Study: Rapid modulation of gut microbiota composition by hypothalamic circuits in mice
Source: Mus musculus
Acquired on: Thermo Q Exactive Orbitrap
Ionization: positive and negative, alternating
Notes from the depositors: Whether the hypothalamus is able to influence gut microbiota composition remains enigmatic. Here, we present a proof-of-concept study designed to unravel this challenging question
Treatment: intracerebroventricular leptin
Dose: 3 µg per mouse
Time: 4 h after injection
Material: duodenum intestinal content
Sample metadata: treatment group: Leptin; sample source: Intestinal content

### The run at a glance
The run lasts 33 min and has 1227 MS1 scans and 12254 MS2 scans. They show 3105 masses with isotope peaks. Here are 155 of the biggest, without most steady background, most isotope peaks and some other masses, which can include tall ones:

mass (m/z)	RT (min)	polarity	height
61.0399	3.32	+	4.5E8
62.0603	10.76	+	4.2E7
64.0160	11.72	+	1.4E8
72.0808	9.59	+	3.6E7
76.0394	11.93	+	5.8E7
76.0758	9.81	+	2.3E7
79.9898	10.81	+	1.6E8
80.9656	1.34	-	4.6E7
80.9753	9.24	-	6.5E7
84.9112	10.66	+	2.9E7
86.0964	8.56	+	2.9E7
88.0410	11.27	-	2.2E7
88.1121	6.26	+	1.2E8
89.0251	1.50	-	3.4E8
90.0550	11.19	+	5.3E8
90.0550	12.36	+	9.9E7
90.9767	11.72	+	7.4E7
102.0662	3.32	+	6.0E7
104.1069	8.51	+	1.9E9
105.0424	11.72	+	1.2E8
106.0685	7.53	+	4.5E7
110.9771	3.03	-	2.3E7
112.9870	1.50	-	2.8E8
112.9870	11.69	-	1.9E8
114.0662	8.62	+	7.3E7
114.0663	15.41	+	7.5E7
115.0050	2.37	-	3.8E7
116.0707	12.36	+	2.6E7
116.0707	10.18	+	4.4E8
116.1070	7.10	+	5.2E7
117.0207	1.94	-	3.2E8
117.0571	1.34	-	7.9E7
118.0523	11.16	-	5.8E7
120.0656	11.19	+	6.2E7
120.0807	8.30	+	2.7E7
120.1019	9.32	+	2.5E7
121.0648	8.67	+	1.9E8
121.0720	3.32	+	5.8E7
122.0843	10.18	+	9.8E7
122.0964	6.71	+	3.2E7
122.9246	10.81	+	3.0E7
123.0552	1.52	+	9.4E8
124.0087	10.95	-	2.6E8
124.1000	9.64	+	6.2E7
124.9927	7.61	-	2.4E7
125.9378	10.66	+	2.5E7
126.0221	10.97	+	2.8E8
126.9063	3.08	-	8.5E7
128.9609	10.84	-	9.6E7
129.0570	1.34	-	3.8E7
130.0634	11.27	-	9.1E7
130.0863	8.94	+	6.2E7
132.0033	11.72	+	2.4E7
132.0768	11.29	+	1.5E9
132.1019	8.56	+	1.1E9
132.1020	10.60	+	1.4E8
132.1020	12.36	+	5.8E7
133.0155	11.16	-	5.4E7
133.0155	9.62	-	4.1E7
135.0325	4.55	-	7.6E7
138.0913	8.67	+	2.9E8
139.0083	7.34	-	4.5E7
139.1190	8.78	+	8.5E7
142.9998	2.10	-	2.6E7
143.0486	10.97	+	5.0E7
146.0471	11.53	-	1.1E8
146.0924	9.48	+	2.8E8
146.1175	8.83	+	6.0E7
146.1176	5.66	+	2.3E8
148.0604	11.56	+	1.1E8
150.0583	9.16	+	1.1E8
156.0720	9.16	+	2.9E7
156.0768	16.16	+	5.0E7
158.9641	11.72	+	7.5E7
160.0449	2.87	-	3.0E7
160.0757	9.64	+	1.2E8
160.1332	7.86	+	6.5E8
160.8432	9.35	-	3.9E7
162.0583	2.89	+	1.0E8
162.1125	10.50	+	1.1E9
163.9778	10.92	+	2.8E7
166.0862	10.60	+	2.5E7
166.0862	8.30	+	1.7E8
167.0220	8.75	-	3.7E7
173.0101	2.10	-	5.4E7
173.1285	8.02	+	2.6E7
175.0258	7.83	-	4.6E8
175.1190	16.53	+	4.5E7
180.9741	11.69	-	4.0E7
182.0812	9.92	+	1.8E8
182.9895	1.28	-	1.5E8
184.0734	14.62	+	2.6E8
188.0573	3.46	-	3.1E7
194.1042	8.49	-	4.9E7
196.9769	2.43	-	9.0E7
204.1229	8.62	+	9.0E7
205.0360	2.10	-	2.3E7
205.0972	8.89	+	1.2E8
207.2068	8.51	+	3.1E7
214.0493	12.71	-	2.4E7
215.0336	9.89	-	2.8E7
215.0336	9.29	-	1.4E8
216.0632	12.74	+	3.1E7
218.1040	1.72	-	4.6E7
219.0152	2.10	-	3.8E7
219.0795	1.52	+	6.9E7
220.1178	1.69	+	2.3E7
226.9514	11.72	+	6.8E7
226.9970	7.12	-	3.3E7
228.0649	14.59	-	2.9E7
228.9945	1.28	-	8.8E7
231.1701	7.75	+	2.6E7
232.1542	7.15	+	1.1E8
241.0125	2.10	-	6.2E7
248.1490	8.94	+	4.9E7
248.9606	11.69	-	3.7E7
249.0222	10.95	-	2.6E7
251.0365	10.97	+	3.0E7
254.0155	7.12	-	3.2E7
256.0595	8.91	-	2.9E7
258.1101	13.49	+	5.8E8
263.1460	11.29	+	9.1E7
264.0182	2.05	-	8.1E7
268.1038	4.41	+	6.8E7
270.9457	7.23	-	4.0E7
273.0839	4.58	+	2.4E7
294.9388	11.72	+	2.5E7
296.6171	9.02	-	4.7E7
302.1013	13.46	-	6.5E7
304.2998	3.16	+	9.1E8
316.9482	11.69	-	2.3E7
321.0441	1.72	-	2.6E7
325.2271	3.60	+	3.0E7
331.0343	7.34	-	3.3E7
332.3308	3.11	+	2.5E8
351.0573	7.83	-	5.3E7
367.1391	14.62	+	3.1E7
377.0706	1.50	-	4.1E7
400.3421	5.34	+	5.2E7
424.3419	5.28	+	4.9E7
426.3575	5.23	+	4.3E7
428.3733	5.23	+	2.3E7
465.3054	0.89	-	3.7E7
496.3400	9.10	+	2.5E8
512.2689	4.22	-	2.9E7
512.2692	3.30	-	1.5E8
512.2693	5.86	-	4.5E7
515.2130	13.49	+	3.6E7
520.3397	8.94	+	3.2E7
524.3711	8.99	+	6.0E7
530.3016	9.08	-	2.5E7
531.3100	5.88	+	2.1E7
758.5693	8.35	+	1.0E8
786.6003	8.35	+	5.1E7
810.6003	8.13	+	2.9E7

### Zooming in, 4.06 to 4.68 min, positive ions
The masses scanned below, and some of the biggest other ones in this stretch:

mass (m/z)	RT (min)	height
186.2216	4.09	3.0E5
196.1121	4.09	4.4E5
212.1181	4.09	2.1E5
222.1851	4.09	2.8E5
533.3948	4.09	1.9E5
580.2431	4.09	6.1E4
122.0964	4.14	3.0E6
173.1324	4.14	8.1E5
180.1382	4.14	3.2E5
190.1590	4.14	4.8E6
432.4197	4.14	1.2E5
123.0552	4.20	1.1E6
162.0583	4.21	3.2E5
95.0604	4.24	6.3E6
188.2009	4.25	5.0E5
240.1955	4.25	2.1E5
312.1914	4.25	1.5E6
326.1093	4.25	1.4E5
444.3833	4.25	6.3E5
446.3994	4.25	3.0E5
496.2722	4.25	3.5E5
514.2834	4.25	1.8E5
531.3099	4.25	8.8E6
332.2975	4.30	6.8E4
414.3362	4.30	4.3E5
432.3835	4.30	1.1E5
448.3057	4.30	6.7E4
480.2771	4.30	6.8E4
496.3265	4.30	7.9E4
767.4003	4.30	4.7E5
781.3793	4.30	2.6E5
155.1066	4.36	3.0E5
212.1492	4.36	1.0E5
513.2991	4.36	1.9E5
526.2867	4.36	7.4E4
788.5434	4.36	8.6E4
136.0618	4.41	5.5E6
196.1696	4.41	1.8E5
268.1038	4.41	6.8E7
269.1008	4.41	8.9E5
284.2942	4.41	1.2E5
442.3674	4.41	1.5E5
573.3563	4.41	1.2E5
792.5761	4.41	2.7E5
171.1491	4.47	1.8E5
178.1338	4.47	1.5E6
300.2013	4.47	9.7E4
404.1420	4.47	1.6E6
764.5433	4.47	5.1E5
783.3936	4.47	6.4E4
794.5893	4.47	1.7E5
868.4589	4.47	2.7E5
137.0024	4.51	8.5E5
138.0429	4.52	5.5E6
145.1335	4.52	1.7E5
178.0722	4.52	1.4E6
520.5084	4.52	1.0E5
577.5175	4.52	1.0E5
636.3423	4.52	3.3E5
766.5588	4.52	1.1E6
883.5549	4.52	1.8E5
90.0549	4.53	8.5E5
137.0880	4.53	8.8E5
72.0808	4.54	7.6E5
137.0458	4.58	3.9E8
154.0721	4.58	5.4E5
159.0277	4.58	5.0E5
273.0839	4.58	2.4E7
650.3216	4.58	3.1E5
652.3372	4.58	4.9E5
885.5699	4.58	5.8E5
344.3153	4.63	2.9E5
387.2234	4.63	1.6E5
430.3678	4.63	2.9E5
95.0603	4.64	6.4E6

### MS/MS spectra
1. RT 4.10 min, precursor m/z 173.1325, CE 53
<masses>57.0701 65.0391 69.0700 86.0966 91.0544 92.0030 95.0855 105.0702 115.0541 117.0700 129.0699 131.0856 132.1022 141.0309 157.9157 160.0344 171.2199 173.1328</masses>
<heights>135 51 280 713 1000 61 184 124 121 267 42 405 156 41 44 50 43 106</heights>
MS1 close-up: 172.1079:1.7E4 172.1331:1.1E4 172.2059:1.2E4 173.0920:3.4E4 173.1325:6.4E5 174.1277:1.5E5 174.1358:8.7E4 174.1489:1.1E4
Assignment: Neutral losses: C3H6 to 131.0856, C4H8 to 117.0700, C5H8 to 105.0702, C6H6 to 95.0855. By mass alone: 131.0856 C10H11+, 117.0700 C9H9+, 115.0541 C9H7+, 105.0702 C8H9+, 95.0855 C7H11+, 91.0544 C7H7+, 69.0700 C5H9+, 65.0391 C5H5+. Commonly read as 91.0544 (benzyl or tropylium), though other structures fit. No formula scored well. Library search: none.

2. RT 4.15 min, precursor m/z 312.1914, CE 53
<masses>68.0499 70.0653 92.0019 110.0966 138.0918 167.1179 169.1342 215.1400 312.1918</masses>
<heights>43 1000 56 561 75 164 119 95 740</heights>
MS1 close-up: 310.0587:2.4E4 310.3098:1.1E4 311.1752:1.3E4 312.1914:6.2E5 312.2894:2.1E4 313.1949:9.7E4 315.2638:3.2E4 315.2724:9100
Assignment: Best ion formula, uncertain: C15H26N3O4+.
Assigned peaks: 68.0499 C4H6N+; 70.0653 C4H8N+; 110.0966 C7H12N+; 138.0918 C8H12NO+; 167.1179 C9H15N2O+; 169.1342 C9H17N2O+; 215.1400 C10H19N2O3+ (C5H7NO lost); 312.1918 precursor
Possible structures for C15H25N3O4 [M+H]+ (probability): Pro-Pro-Val, CC(C)C(NC(=O)C1CCCN1C(=O)C1CCCN1)C(=O)O: 0.21; none of these: 0.79

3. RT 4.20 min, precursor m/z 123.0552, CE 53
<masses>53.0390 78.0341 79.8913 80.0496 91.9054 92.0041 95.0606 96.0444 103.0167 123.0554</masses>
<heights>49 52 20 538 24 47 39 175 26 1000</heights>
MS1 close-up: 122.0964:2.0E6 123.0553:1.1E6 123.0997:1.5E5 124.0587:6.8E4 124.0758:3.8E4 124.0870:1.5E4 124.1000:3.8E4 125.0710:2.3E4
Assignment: [M+H]+ of C6H6N2O; probably Nicotinamide, NC(=O)c1cccnc1 or a near isomer. Class: Pyridines and derivatives.
Assigned peaks: 53.0390 C4H5+ (C2H2N2O lost); 78.0341 C5H4N+ (CH3NO lost); 80.0496 C5H6N+ (HNCO lost); 95.0606 C5H7N2+ (CO lost); 96.0444 C5H6NO+ (HCN lost); 123.0554 precursor
Possible structures for C6H6N2O [M+H]+ (probability): Nicotinamide, NC(=O)c1cccnc1: 0.45; none of these: 0.55

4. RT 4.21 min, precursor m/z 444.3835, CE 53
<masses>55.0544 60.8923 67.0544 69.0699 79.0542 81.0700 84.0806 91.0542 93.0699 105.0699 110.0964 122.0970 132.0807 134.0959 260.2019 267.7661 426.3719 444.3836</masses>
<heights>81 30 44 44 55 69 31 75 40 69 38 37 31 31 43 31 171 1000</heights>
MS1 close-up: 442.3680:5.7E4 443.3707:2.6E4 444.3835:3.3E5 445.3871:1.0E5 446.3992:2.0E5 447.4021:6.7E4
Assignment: Ion formula C29H50NO2+; adduct and structure open.
Assigned peaks: 55.0544 C4H7+; 67.0544 C5H7+; 69.0699 C5H9+; 79.0542 C6H7+; 81.0700 C6H9+; 84.0806 C5H10N+; 91.0542 C7H7+; 93.0699 C7H9+; 105.0699 C8H9+; 110.0964 C7H12N+; 122.0970 C8H12N+; 132.0807 C9H10N+; 134.0959 C9H12N+; 260.2019 C17H26NO+; 444.3836 precursor

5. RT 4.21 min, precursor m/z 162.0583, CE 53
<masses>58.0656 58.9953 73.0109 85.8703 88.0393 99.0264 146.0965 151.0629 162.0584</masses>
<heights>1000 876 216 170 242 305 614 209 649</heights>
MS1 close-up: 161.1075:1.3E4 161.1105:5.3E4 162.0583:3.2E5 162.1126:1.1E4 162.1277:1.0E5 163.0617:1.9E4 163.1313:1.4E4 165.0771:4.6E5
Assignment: Best ion formula, uncertain: C6H12NO2S+.
Assigned peaks: 58.0656 C3H8N+; 58.9953 C2H3S+; 73.0109 C3H5S+ (C3H7NO2 lost); 88.0393 C3H6NO2+ (C3H6S lost); 99.0264 C5H7S+ (CH5NO2 lost); 162.0584 precursor
Possible structures for C6H11NO2S [M+H]+ (probability): CC1(C)NC(C(=O)O)CS1: 0.12; 6-methylthiomorpholine-3-carboxylic acid, CC1CNC(C(=O)O)CS1: 0.11; 2-ethyl-1,3-thiazolidine-4-carboxylic acid, CCC1NC(C(=O)O)CS1: 0.11; none of these: 0.66

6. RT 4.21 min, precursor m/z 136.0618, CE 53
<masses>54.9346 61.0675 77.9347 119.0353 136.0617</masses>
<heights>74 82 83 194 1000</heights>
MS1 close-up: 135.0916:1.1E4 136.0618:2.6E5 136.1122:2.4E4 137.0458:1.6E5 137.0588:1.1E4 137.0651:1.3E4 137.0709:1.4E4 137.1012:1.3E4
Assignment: Ion formula C5H6N5+; adduct and structure open. Possibly formed in the source.

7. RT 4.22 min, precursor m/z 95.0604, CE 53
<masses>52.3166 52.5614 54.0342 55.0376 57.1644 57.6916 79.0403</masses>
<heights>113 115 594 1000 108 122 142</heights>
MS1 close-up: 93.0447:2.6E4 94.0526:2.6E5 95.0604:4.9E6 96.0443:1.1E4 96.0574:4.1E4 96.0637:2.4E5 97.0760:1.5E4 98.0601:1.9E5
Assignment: Ion formula C5H7N2+; adduct and structure open. This scan alone may not settle the call. Some main peaks are unassigned, so the spectrum may be mixed.

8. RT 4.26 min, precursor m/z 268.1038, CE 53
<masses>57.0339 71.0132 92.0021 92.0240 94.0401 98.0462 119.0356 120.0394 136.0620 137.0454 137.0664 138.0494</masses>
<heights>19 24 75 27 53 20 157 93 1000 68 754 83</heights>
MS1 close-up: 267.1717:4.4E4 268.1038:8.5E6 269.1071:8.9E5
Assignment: Tentatively Adenosine, Nc1ncnc2c1ncn2C1OC(CO)C(O)C1O (C10H13N5O4, [M+H]+).
Assigned peaks: 94.0401 C4H4N3+; 119.0356 C5H3N4+; 136.0620 C5H6N5+; 137.0454 C5H5N4O+
Possible structures for C10H13N5O4 [M+H]+ (probability): Adenosine, Nc1ncnc2c1ncn2C1OC(CO)C(O)C1O: 0.62; Nc1ncnc2c1ncn2C(CO)OC(C=O)CO: 0.09; none of these: 0.29

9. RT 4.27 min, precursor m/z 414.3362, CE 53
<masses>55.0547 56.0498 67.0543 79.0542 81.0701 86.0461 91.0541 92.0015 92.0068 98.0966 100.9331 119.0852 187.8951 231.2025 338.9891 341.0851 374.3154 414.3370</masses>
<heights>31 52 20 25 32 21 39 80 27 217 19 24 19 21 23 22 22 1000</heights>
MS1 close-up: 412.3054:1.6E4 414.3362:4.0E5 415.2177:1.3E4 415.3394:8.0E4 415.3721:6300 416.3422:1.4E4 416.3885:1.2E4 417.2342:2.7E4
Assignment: Likely formula C27H43NO2 ([M+H]+, ion C27H44NO2+). This scan alone may not settle the call.
Assigned peaks: 55.0547 C4H7+; 56.0498 C3H6N+; 67.0543 C5H7+; 79.0542 C6H7+; 81.0701 C6H9+; 91.0541 C7H7+; 98.0966 C6H12N+; 119.0852 C9H11+; 414.3370 precursor
Possible structures for C27H43NO2 [M+H]+ (probability): Ziebeimine, CC1CCC2C(C)C3=C(CN2C1)C1CC2C(CC(O)C4CC(O)CCC42C)C1CC3: 0.14; none of these: 0.86

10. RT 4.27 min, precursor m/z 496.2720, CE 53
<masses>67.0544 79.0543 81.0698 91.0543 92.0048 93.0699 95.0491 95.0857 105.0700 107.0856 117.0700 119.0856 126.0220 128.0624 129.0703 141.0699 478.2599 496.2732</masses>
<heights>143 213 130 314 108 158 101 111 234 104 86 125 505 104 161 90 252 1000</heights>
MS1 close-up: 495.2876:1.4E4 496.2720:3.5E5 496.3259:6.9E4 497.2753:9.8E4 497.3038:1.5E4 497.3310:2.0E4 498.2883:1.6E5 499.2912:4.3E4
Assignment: By mass alone: 141.0699 C11H9+, 129.0703 C10H9+, 119.0856 C9H11+, 117.0700 C9H9+, 107.0856 C8H11+, 105.0700 C8H9+, 95.0857 C7H11+, 95.0491 C6H7O+, 93.0699 C7H9+, 91.0543 C7H7+, 81.0698 C6H9+, 79.0543 C6H7+, 67.0544 C5H7+. Commonly read as 91.0543 (benzyl or tropylium), though other structures fit. No formula scored well. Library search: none.

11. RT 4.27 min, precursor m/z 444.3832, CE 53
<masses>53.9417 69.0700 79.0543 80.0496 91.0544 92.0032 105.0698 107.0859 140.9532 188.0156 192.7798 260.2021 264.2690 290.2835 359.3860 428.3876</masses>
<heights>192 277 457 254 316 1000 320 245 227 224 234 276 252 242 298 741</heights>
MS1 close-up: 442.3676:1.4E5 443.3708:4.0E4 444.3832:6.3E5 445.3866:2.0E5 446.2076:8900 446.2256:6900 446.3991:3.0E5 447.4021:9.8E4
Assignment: Best ion formula, uncertain: C29H50NO2+. This scan alone may not settle the call.

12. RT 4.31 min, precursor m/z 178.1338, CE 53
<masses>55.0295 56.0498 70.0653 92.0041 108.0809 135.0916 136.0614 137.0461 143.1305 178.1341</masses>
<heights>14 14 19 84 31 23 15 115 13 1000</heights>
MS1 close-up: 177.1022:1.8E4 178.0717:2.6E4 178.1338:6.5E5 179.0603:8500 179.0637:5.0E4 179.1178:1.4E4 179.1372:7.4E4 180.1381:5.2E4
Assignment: Best ion formula, uncertain: C10H16N3+.

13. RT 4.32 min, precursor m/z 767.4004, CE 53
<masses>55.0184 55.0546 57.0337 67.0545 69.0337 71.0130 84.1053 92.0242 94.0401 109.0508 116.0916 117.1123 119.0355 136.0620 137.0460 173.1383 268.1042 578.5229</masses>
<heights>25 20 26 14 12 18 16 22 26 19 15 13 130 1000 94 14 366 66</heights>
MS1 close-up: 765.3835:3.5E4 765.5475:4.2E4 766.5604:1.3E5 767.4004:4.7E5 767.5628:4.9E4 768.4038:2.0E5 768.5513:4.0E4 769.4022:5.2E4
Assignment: By mass alone: 137.0460 C5H5N4O+, 136.0620 C5H6N5+, 119.0355 C5H3N4+. Commonly read as 136.0620 (protonated adenine), though other structures fit. No formula scored well. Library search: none.

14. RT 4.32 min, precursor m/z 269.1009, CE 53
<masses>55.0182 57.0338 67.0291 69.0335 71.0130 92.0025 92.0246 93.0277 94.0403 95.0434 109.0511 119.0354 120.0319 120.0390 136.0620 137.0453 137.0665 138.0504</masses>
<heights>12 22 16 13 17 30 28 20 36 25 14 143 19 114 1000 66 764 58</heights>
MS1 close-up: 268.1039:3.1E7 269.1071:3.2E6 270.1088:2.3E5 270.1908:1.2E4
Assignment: By mass alone: 136.0620 C5H6N5+, 119.0354 C5H3N4+. Commonly read as 136.0620 (protonated adenine), though other structures fit. No formula scored well. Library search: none. The spectrum may be mixed.

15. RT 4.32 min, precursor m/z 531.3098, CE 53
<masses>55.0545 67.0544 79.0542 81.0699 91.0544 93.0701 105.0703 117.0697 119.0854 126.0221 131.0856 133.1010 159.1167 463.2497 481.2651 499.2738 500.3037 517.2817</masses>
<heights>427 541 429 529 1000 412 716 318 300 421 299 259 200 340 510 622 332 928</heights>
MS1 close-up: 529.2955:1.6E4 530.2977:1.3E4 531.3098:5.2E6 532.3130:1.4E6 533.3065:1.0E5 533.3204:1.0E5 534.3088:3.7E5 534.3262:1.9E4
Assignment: Best ion formula, uncertain: C26H47N2O7S+. Another ion of the same compound would help confirm this.
Assigned peaks: 55.0545 C4H7+; 67.0544 C5H7+; 79.0542 C6H7+; 81.0699 C6H9+; 91.0544 C7H7+; 93.0701 C7H9+; 105.0703 C8H9+; 117.0697 C9H9+; 119.0854 C9H11+; 126.0221 C2H8NO3S+; 131.0856 C10H11+; 133.1010 C10H13+; 159.1167 C12H15+

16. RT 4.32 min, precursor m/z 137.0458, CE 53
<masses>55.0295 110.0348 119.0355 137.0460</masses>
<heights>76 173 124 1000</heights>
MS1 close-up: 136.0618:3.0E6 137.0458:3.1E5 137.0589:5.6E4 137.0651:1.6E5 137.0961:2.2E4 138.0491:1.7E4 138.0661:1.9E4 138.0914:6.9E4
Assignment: [M+H]+ of C5H4N4O; a weak lead is Allopurinol, Oc1ncnc2n[nH]cc12 or something close to it.
Assigned peaks: 55.0295 C2H3N2+ (C3H2N2O lost); 110.0348 C4H4N3O+ (HCN lost); 119.0355 C5H3N4+ (H2O lost); 137.0460 precursor
Possible structures for C5H4N4O [M+H]+ (probability): Allopurinol, Oc1ncnc2n[nH]cc12: 0.48; 3H-[1,2,4]triazolo[1,5-c]pyrimidin-7-one, O=c1cc2nc[nH]n2cn1: 0.04; [1,2]oxazolo[5,4-d]pyrimidin-4-amine, Nc1ncnc2oncc12: 0.03; none of these: 0.45

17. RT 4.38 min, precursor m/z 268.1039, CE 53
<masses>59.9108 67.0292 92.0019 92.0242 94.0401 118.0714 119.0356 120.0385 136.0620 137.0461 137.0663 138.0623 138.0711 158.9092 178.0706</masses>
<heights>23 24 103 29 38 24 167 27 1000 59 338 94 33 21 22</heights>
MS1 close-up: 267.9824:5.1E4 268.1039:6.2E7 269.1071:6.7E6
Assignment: Tentatively Adenosine, Nc1ncnc2c1ncn2C1OC(CO)C(O)C1O (C10H13N5O4, [M+H]+).
Assigned peaks: 119.0356 C5H3N4+; 136.0620 C5H6N5+; 137.0461 C5H5N4O+
Possible structures for C10H13N5O4 [M+H]+ (probability): Adenosine, Nc1ncnc2c1ncn2C1OC(CO)C(O)C1O: 0.61; Nc1ncnc2c1ncn2C(CO)OC(C=O)CO: 0.09; none of these: 0.30

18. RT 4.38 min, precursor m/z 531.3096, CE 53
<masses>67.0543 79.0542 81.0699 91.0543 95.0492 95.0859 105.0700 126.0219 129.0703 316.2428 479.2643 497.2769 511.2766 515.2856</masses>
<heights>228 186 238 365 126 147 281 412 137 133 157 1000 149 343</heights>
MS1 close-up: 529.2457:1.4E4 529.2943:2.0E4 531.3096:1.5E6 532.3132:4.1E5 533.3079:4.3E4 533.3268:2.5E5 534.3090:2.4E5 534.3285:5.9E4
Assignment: Best ion formula, uncertain: C26H47N2O7S+. Another ion of the same compound would help confirm this.
Assigned peaks: 67.0543 C5H7+; 79.0542 C6H7+; 81.0699 C6H9+; 91.0543 C7H7+; 95.0492 C6H7O+; 95.0859 C7H11+; 105.0700 C8H9+; 126.0219 C2H8NO3S+; 129.0703 C10H9+

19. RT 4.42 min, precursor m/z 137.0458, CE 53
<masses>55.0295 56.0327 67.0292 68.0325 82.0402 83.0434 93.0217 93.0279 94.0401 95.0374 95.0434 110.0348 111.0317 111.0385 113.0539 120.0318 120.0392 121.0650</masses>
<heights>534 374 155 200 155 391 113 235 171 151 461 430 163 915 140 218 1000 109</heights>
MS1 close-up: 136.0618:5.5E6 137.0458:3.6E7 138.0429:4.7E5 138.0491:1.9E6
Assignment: Likely formula C5H4N4O ([M+H]+, ion C5H5N4O+). Some main peaks are unassigned, so the spectrum may be mixed.

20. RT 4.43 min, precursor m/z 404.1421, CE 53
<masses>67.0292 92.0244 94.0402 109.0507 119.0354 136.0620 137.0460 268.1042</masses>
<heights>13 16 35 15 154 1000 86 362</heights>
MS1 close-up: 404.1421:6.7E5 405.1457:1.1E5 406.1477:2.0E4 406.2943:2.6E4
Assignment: By mass alone: 137.0460 C5H5N4O+, 136.0620 C5H6N5+, 119.0354 C5H3N4+. Commonly read as 136.0620 (protonated adenine), though other structures fit. Ranked ion formulas (unconfirmed): C14H22N5O9+ 0.14. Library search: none.

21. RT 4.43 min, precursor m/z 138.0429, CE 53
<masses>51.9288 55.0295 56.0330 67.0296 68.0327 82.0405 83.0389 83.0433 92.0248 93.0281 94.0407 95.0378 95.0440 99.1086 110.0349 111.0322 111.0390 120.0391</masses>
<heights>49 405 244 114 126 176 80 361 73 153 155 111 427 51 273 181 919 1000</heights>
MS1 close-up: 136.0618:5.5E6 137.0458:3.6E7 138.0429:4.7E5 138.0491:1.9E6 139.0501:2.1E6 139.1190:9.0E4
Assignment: By mass alone: 110.0349 C4H4N3O+, 92.0248 C4H2N3+, 82.0405 C3H4N3+, 67.0296 C3H3N2+, 55.0295 C2H3N2+. No formula scored well. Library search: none. The spectrum may be mixed.

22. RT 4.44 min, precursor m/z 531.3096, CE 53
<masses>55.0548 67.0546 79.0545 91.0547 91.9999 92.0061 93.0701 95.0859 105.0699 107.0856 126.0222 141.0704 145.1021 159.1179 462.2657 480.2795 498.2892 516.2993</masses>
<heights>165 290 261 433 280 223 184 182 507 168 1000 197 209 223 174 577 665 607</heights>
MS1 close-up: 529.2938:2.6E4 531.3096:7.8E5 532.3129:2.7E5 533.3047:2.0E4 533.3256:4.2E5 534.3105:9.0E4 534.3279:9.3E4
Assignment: By mass alone: 141.0704 C11H9+, 107.0856 C8H11+, 105.0699 C8H9+, 95.0859 C7H11+, 93.0701 C7H9+, 91.0547 C7H7+, 79.0545 C6H7+, 67.0546 C5H7+. Commonly read as 91.0547 (benzyl or tropylium), though other structures fit. No formula scored well. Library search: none. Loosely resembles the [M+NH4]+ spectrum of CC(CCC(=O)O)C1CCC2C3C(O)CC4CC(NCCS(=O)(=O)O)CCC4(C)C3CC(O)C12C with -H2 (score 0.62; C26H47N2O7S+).

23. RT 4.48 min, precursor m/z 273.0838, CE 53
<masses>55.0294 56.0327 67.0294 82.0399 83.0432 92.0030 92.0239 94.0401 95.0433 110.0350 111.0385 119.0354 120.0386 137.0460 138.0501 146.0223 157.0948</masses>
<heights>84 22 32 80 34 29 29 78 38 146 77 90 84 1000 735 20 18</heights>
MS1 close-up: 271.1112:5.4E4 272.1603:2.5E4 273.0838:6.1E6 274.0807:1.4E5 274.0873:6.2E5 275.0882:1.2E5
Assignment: Comes out with scan 16, and the two masses fit one molecule, C5H4N4O, as [M+H]+ there and [2M+H]+ here. That would make the ion C10H9N8O2+.
Assigned peaks: 55.0294 C2H3N2+; 82.0399 C3H4N3+; 94.0401 C4H4N3+; 110.0350 C4H4N3O+; 119.0354 C5H3N4+; 137.0460 C5H5N4O+

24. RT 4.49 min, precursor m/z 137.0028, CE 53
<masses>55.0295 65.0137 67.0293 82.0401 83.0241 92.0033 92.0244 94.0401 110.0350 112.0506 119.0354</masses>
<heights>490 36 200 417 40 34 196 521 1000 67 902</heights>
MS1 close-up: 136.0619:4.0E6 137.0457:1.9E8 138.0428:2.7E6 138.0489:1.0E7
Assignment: By mass alone: 92.0244 C4H2N3+, 55.0295 C2H3N2+. No formula scored well. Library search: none. The spectrum may be mixed.

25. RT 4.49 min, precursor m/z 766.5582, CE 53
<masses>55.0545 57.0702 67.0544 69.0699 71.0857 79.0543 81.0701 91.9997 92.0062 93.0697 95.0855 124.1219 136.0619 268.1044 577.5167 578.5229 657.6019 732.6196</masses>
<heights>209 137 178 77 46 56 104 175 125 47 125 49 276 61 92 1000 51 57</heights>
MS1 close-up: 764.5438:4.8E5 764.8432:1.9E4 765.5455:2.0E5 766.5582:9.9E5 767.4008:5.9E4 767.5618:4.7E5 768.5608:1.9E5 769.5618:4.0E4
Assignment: Ion formula C40H81NO10P+; adduct and structure open. This scan alone may not settle the call.

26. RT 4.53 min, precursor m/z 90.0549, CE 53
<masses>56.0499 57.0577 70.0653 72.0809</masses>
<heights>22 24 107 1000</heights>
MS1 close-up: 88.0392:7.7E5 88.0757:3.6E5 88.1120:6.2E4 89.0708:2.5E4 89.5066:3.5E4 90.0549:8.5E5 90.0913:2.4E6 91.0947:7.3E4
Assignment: Ion formula C3H8NO2+; adduct and structure open. Some main peaks are unassigned, so the spectrum may be mixed. The spectrum may be mixed.

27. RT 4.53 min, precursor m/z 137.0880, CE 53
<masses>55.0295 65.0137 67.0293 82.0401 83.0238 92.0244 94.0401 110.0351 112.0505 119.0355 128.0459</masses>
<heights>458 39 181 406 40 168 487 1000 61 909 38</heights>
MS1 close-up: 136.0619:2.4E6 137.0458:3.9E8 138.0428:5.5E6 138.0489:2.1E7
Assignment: No formula scored well. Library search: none. The spectrum may be mixed.

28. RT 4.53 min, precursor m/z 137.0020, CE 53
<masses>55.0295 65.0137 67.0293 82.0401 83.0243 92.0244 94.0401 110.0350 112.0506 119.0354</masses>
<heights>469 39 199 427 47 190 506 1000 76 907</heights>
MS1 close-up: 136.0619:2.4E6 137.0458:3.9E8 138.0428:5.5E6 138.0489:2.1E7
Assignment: By mass alone: 55.0295 C2H3N2+. No formula scored well. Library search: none. The spectrum may be mixed.

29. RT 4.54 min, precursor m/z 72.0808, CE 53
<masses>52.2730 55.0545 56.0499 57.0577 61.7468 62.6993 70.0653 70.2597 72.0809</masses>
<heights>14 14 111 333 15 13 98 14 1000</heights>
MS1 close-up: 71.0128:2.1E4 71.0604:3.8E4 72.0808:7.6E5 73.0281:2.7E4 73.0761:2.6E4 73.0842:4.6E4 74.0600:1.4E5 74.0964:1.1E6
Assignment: Ion formula C4H10N+; adduct and structure open.
Assigned peaks: 55.0545 C4H7+ (NH3 lost); 56.0499 C3H6N+ (CH4 lost); 72.0809 precursor

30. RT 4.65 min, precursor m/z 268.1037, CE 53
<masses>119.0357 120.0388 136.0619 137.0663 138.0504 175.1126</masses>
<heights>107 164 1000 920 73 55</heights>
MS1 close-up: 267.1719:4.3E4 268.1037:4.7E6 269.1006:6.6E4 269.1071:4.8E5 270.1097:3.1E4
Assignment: Likely Adenosine, Nc1ncnc2c1ncn2C1OC(CO)C(O)C1O (C10H13N5O4, [M+H]+). This scan alone may not settle the call.
Assigned peaks: 119.0357 C5H3N4+; 136.0619 C5H6N5+ protonated adenine
Possible structures for C10H13N5O4 [M+H]+ (probability): Adenosine, Nc1ncnc2c1ncn2C1OC(CO)C(O)C1O: 0.85; none of these: 0.15

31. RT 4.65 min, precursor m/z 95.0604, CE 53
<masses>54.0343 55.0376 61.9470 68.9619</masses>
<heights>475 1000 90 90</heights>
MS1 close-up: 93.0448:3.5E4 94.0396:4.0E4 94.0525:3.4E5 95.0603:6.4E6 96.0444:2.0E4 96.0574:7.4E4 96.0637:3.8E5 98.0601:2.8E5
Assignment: Best ion formula, uncertain: C5H7N2+. Possibly formed in the source. Some main peaks are unassigned, so the spectrum may be mixed.

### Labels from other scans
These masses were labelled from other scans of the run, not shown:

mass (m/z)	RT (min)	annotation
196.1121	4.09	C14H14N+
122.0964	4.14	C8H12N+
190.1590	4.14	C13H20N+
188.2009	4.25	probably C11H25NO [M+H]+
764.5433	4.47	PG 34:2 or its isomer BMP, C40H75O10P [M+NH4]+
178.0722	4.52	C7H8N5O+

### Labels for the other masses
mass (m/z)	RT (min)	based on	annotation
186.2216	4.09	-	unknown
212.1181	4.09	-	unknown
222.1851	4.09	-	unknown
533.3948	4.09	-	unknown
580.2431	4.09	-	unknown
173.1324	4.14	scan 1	unknown
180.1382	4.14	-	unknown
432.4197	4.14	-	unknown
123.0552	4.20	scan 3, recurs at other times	likely Nicotinamide or an isomer, C6H6N2O [M+H]+ (perhaps background, or a peak's tail)
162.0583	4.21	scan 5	tentatively C6H12NO2S+
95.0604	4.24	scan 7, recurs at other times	probably C5H7N2+ (the spectrum may be mixed) (perhaps background, or a peak's tail)
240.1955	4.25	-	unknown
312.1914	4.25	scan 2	tentatively C15H26N3O4+
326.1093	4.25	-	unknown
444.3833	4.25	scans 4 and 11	C29H50NO2+
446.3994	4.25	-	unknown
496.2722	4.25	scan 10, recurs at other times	unknown (perhaps background, or a peak's tail)
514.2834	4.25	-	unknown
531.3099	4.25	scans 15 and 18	tentatively C26H47N2O7S+
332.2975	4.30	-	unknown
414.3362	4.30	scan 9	probably C27H43NO2 [M+H]+
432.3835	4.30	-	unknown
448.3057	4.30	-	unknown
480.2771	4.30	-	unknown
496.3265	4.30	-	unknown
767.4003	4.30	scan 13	unknown
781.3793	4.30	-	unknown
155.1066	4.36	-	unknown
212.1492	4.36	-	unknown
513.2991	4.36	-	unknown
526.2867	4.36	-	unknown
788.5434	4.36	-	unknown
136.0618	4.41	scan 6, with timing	C5H6N5+, probably an in-source fragment of the molecule that gives 268.1038 (likely Adenosine)
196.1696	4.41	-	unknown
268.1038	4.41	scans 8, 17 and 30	likely Adenosine, C10H13N5O4 [M+H]+
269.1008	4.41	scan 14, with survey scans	probably an isotope peak of 268.1038
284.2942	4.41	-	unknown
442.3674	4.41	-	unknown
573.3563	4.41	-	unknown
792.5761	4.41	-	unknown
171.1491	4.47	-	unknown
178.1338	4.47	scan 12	tentatively C10H16N3+
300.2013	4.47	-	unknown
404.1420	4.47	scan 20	unknown
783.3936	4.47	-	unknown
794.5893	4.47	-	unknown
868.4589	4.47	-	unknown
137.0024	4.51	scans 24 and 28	unknown
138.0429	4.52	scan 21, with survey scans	probably an isotope peak of 137.0458
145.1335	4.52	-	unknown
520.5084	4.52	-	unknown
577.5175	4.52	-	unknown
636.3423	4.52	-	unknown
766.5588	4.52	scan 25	probably C40H81NO10P+
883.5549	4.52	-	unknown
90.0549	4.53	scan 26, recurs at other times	probably C3H8NO2+ (the spectrum may be mixed) (perhaps background, or a peak's tail)
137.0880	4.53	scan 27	unknown
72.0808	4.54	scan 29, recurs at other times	C4H10N+ (perhaps background, or a peak's tail)
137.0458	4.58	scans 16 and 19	tentatively Allopurinol or an isomer, C5H4N4O [M+H]+
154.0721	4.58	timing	probably [M+NH4]+ of the molecule that gives 137.0458 (tentatively Allopurinol or an isomer)
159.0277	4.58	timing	probably [M+Na]+ of the molecule that gives 137.0458 (tentatively Allopurinol or an isomer)
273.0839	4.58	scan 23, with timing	probably [2M+H]+ of the molecule that gives 137.0458 (tentatively Allopurinol or an isomer)
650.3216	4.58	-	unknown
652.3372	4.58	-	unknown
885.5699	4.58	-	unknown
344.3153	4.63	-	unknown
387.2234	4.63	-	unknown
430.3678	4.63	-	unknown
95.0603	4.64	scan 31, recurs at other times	tentatively C5H7N2+ (the spectrum may be mixed) (perhaps background, or a peak's tail)

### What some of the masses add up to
- At 4.41 min, 2 masses probably come from one molecule, likely Adenosine (C10H13N5O4): 268.1038 [M+H]+ and 136.0618 fragment.
- At 4.58 min, 4 masses probably come from one molecule, tentatively Allopurinol or an isomer (C5H4N4O): 137.0458 [M+H]+, 159.0277 [M+Na]+, 154.0721 [M+NH4]+ and 273.0839 [2M+H]+.